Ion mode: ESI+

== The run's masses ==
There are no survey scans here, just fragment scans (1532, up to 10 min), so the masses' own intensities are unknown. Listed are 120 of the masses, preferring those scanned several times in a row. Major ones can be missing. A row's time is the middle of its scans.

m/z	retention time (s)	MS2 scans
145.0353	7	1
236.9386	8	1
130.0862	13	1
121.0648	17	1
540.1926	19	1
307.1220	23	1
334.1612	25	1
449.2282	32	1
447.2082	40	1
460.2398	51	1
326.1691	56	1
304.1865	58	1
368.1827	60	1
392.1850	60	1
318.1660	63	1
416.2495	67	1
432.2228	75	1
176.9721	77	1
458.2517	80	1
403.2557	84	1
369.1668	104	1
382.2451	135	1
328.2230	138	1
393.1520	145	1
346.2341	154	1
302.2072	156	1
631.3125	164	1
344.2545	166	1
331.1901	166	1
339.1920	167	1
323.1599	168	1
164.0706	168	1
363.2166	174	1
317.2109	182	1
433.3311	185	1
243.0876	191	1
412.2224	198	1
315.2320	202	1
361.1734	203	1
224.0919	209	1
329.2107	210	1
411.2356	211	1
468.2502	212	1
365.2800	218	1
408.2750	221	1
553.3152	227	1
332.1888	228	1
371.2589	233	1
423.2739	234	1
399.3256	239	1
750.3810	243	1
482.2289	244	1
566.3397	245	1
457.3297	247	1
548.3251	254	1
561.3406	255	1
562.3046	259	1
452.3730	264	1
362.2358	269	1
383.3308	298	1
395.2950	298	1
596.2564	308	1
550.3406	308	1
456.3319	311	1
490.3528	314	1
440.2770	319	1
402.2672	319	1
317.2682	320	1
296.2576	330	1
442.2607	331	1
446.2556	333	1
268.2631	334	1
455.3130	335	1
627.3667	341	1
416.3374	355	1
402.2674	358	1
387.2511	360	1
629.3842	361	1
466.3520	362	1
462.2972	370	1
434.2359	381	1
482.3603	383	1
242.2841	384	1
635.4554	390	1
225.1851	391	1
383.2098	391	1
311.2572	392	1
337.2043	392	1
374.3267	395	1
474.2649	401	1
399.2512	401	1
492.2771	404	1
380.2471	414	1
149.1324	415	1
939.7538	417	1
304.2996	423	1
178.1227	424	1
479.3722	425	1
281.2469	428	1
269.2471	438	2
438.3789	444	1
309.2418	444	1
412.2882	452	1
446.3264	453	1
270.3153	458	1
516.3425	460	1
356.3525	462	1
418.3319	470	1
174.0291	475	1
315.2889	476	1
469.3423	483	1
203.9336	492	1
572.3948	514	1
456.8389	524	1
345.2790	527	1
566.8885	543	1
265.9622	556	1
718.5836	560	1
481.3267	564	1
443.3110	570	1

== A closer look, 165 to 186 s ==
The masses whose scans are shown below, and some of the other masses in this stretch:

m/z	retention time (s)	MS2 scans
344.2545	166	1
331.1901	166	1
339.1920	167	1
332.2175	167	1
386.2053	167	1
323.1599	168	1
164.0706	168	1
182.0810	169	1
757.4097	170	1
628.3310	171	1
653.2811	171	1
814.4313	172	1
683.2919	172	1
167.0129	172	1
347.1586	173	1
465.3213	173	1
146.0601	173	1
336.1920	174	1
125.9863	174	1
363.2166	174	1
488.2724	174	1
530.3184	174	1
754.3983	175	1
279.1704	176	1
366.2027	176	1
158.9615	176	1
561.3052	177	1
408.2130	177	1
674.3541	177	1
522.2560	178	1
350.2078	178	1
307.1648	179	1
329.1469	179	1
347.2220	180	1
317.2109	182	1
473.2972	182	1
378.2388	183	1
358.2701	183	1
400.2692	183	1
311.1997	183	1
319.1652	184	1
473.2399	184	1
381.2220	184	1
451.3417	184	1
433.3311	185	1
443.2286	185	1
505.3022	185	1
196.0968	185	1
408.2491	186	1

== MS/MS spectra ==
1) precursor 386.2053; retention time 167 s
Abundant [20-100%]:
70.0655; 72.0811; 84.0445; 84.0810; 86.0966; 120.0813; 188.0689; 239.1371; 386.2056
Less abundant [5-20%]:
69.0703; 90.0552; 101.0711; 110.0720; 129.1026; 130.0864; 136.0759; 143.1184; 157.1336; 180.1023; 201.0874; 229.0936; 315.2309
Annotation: Peaks explained: 86.0966 C5H12N+, 84.0445 C4H6NO+, 72.0811 C4H10N+, 70.0655 C4H8N+. Ion C19H29N3NaO4+, likely [M+Na]+ of C19H29N3O4; structure open.
Candidates for C19H29N3O4 [M+Na]+, with the chance of each: Val-Val-Phe, CC(C)C(N)C(=O)NC(C(=O)NC(Cc1ccccc1)C(=O)O)C(C)C 0.48; something else 0.52

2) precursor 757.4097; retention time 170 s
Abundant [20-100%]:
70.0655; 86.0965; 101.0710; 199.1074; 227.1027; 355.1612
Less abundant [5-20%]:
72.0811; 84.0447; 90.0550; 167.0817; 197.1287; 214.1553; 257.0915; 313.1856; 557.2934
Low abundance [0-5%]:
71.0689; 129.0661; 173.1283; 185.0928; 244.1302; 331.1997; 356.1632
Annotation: Small ions: 101.0710 C4H9N2O+, 90.0550 C3H8NO2+, 86.0965 C5H12N+, 84.0447 C4H6NO+, 70.0655 C4H8N+.

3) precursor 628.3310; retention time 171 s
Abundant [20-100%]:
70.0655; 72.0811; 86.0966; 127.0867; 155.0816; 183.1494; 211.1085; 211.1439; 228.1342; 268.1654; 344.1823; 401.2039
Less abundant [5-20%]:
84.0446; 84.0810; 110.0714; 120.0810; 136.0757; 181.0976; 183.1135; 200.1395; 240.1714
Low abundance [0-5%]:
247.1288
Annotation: Small ions: 120.0810 C8H10N+, 86.0966 C5H12N+, 84.0810 C5H10N+, 72.0811 C4H10N+, 70.0655 C4H8N+.

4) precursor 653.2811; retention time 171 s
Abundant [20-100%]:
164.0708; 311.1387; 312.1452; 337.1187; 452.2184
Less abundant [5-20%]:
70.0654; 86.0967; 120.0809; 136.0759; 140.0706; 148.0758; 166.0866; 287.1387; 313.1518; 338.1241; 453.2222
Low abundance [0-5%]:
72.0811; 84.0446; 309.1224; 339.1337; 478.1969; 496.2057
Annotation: Small ions: 136.0759 C8H10NO+, 120.0809 C8H10N+, 86.0967 C5H12N+, 70.0654 C4H8N+.

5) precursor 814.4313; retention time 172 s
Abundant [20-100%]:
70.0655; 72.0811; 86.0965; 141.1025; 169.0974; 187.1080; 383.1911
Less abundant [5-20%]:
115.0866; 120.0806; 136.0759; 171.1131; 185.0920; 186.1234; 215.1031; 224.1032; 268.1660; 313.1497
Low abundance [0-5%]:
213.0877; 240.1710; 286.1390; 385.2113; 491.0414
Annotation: Small ions: 169.0974 C8H13N2O2+, 141.1025 C7H13N2O+, 86.0965 C5H12N+, 72.0811 C4H10N+, 70.0655 C4H8N+.

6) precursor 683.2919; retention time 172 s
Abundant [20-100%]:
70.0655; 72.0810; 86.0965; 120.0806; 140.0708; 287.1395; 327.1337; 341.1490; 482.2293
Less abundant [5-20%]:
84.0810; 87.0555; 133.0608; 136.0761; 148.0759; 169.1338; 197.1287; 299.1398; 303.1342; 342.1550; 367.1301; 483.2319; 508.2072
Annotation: Small ions: 120.0806 C8H10N+, 86.0965 C5H12N+, 84.0810 C5H10N+, 72.0810 C4H10N+, 70.0655 C4H8N+.

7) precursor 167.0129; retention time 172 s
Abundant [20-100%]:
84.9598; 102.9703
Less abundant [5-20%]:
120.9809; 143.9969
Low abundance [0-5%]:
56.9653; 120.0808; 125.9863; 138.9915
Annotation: Reads as inorganic or metal-containing ion.

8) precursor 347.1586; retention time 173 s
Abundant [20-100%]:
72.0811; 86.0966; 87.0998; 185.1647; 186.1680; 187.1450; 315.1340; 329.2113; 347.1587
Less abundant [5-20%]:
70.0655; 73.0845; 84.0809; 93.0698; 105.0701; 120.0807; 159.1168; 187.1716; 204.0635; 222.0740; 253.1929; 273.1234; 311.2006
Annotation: Ion formula probably C18H23N2O5+. A better scan would help confirm this.

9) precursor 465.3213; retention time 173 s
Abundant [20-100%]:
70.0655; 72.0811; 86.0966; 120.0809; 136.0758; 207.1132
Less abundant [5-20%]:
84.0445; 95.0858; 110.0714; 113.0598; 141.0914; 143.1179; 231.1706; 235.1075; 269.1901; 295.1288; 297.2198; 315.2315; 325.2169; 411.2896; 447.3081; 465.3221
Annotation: Small ions: 120.0809 C8H10N+, 95.0858 C7H11+, 86.0966 C5H12N+, 72.0811 C4H10N+, 70.0655 C4H8N+.

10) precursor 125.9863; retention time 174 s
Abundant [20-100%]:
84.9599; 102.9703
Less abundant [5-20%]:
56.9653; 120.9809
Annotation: Probably not a sample metabolite as such: calcium adduct ion, CaC3H4NO2+.

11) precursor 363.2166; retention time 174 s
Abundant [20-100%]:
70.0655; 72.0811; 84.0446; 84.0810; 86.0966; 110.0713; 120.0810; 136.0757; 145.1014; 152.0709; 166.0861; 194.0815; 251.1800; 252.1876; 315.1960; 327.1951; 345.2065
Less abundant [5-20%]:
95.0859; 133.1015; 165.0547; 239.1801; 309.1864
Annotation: Neutral losses: H2O to 345.2065, 2 H2O to 327.1951, 3 H2O to 309.1864. Small ions: 152.0709 C8H10NO2+, 120.0810 C8H10N+, 86.0966 C5H12N+, 72.0811 C4H10N+, 70.0655 C4H8N+.

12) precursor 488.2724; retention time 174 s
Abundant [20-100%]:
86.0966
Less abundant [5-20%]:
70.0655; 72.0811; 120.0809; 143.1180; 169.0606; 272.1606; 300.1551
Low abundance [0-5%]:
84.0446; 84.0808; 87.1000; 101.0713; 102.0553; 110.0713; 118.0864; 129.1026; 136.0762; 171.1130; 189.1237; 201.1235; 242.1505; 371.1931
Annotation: Peaks explained: 300.1551 C13H22N3O5+, 86.0966 C5H12N+, 72.0811 C4H10N+, 70.0655 C4H8N+. Ion C21H38N5O8+, likely [M+H]+ of C21H37N5O8; structure open.

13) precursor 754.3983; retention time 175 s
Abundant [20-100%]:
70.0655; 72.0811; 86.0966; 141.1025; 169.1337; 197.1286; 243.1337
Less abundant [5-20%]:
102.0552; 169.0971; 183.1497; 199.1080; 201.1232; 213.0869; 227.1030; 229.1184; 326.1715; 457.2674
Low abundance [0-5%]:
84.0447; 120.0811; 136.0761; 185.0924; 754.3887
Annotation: Small ions: 141.1025 C7H13N2O+, 102.0552 C4H8NO2+, 86.0966 C5H12N+, 72.0811 C4H10N+, 70.0655 C4H8N+.

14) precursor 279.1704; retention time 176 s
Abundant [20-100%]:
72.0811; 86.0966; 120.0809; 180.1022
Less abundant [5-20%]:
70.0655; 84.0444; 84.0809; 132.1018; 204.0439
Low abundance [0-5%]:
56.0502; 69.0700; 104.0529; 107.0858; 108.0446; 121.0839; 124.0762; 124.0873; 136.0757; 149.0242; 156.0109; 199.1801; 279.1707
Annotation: Peaks explained: 120.0809 C8H10N+, 86.0966 C5H12N+, 72.0811 C4H10N+. Ion C15H23N2O3+, likely [M+H]+ of C15H22N2O3; structure open. Likely class: Carboxylic acids and derivatives.

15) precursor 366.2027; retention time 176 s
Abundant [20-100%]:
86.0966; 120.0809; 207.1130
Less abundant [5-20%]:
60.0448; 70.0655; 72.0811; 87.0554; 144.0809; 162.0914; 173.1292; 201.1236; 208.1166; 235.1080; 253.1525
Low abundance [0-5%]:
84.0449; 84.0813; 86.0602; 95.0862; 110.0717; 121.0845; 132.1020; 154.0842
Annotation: Fragments: 235.1080 C12H15N2O3+, 207.1130 C11H15N2O2+, 120.0809 C8H10N+, 86.0966 C5H12N+. Ion C18H28N3O5+, likely [M+H]+ of C18H27N3O5; structure open.
Candidates for C18H27N3O5 [M+H]+, with the chance of each: Ser-Phe-Leu, CC(C)CC(NC(=O)C(Cc1ccccc1)NC(=O)C(N)CO)C(=O)O 0.20; Ser-Phe-Ile, CCC(C)C(NC(=O)C(Cc1ccccc1)NC(=O)C(N)CO)C(=O)O 0.14; something else 0.66

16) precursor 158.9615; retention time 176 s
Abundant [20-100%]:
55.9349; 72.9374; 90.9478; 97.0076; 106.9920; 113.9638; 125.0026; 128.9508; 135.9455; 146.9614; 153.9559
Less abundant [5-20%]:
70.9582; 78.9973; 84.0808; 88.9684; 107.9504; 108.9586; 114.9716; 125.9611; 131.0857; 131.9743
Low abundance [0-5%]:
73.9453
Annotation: Reads as salt cluster ion.

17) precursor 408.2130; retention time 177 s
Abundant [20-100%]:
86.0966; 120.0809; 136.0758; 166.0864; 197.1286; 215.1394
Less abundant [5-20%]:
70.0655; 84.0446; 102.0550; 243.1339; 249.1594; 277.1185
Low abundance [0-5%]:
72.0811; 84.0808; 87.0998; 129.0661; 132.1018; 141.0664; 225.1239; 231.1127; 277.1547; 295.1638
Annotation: Fragment formulas: 215.1394 C10H19N2O3+, 86.0966 C5H12N+. [M+H]+ of C20H29N3O6; a weak lead is Glu-Ile-Phe, CCC(C)C(NC(=O)C(N)CCC(=O)O)C(=O)NC(Cc1ccccc1)C(=O)O or something close to it.

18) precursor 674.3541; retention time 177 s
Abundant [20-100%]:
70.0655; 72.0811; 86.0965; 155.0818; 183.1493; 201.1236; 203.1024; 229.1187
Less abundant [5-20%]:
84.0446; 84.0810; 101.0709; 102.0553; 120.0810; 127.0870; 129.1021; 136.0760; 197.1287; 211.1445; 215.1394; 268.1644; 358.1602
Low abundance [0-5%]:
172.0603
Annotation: Small ions: 155.0818 C7H11N2O2+, 127.0870 C6H11N2O+, 86.0965 C5H12N+, 72.0811 C4H10N+, 70.0655 C4H8N+.

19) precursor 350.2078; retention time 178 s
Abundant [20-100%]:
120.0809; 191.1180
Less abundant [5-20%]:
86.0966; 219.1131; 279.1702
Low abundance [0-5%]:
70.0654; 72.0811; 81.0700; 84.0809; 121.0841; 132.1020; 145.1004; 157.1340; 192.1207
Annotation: Assigned product ions: 279.1702 C15H23N2O3+, 219.1131 C12H15N2O2+, 191.1180 C11H15N2O+, 132.1020 C6H14NO2+, 120.0809 C8H10N+, 86.0966 C5H12N+. Ion C18H28N3O4+, likely [M+H]+ of C18H27N3O4; structure open.
Candidates for C18H27N3O4 [M+H]+, with the chance of each: Ala-Phe-Leu, CC(C)CC(NC(=O)C(Cc1ccccc1)NC(=O)C(C)N)C(=O)O 0.16; Ala-Phe-Ile, CCC(C)C(NC(=O)C(Cc1ccccc1)NC(=O)C(C)N)C(=O)O 0.12; something else 0.72

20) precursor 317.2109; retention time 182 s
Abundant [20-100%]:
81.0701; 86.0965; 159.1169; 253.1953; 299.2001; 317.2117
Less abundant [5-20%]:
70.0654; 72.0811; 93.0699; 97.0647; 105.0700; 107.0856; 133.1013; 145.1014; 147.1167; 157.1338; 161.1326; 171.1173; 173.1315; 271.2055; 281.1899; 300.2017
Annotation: Neutral losses: H2O to 299.2001, 2 H2O to 281.1899, CH2O2 to 271.2055, CH2O2 + H2O to 253.1953. Small ions: 159.1169 C12H15+, 145.1014 C11H13+, 86.0965 C5H12N+, 81.0701 C6H9+, 70.0654 C4H8N+.

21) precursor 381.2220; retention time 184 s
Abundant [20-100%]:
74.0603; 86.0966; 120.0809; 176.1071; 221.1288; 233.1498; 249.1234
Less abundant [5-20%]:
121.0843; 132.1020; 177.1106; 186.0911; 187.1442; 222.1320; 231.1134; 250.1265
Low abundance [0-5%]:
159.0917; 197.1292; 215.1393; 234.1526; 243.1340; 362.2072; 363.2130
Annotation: Small ions: 120.0809 C8H10N+, 86.0966 C5H12N+, 74.0603 C3H8NO+.

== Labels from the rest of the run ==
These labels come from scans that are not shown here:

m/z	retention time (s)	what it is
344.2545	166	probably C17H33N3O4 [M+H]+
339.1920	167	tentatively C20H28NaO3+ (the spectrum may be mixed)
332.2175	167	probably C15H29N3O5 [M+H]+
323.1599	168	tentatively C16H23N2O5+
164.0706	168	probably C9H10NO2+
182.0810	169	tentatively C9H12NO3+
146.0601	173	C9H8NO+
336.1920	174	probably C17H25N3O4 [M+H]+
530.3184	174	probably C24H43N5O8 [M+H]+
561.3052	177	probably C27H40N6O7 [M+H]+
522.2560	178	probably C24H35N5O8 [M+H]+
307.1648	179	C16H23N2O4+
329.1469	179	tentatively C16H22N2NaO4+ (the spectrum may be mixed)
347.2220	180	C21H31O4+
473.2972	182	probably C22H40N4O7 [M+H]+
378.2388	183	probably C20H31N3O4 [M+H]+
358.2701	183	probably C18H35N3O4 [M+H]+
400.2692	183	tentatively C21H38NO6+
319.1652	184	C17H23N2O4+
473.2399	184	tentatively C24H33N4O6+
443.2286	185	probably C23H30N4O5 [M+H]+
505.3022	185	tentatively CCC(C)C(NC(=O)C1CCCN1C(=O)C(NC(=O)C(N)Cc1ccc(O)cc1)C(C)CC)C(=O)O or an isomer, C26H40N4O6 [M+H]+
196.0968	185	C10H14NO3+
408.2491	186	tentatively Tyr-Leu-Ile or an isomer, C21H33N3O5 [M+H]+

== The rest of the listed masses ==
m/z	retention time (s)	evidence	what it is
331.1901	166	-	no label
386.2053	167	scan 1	probably C19H29N3O4 [M+Na]+
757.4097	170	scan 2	no label
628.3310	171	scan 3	no label
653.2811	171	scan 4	no label
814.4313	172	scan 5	no label
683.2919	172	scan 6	no label
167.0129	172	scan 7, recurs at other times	probably an inorganic or metal-containing ion (perhaps background, or a peak's tail)
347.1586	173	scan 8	tentatively C18H23N2O5+
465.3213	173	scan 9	no label
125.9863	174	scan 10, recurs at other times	probably a calcium adduct ion (perhaps background, or a peak's tail)
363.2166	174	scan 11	no label
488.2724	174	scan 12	probably C21H37N5O8 [M+H]+
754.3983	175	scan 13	no label
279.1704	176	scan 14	probably C15H22N2O3 [M+H]+
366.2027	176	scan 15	probably C18H27N3O5 [M+H]+
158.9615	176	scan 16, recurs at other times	probably a salt cluster ion (perhaps background, or a peak's tail)
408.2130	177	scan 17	tentatively Glu-Ile-Phe or an isomer, C20H29N3O6 [M+H]+
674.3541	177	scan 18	no label
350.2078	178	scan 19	probably C18H27N3O4 [M+H]+
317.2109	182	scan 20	no label
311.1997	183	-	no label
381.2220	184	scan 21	no label
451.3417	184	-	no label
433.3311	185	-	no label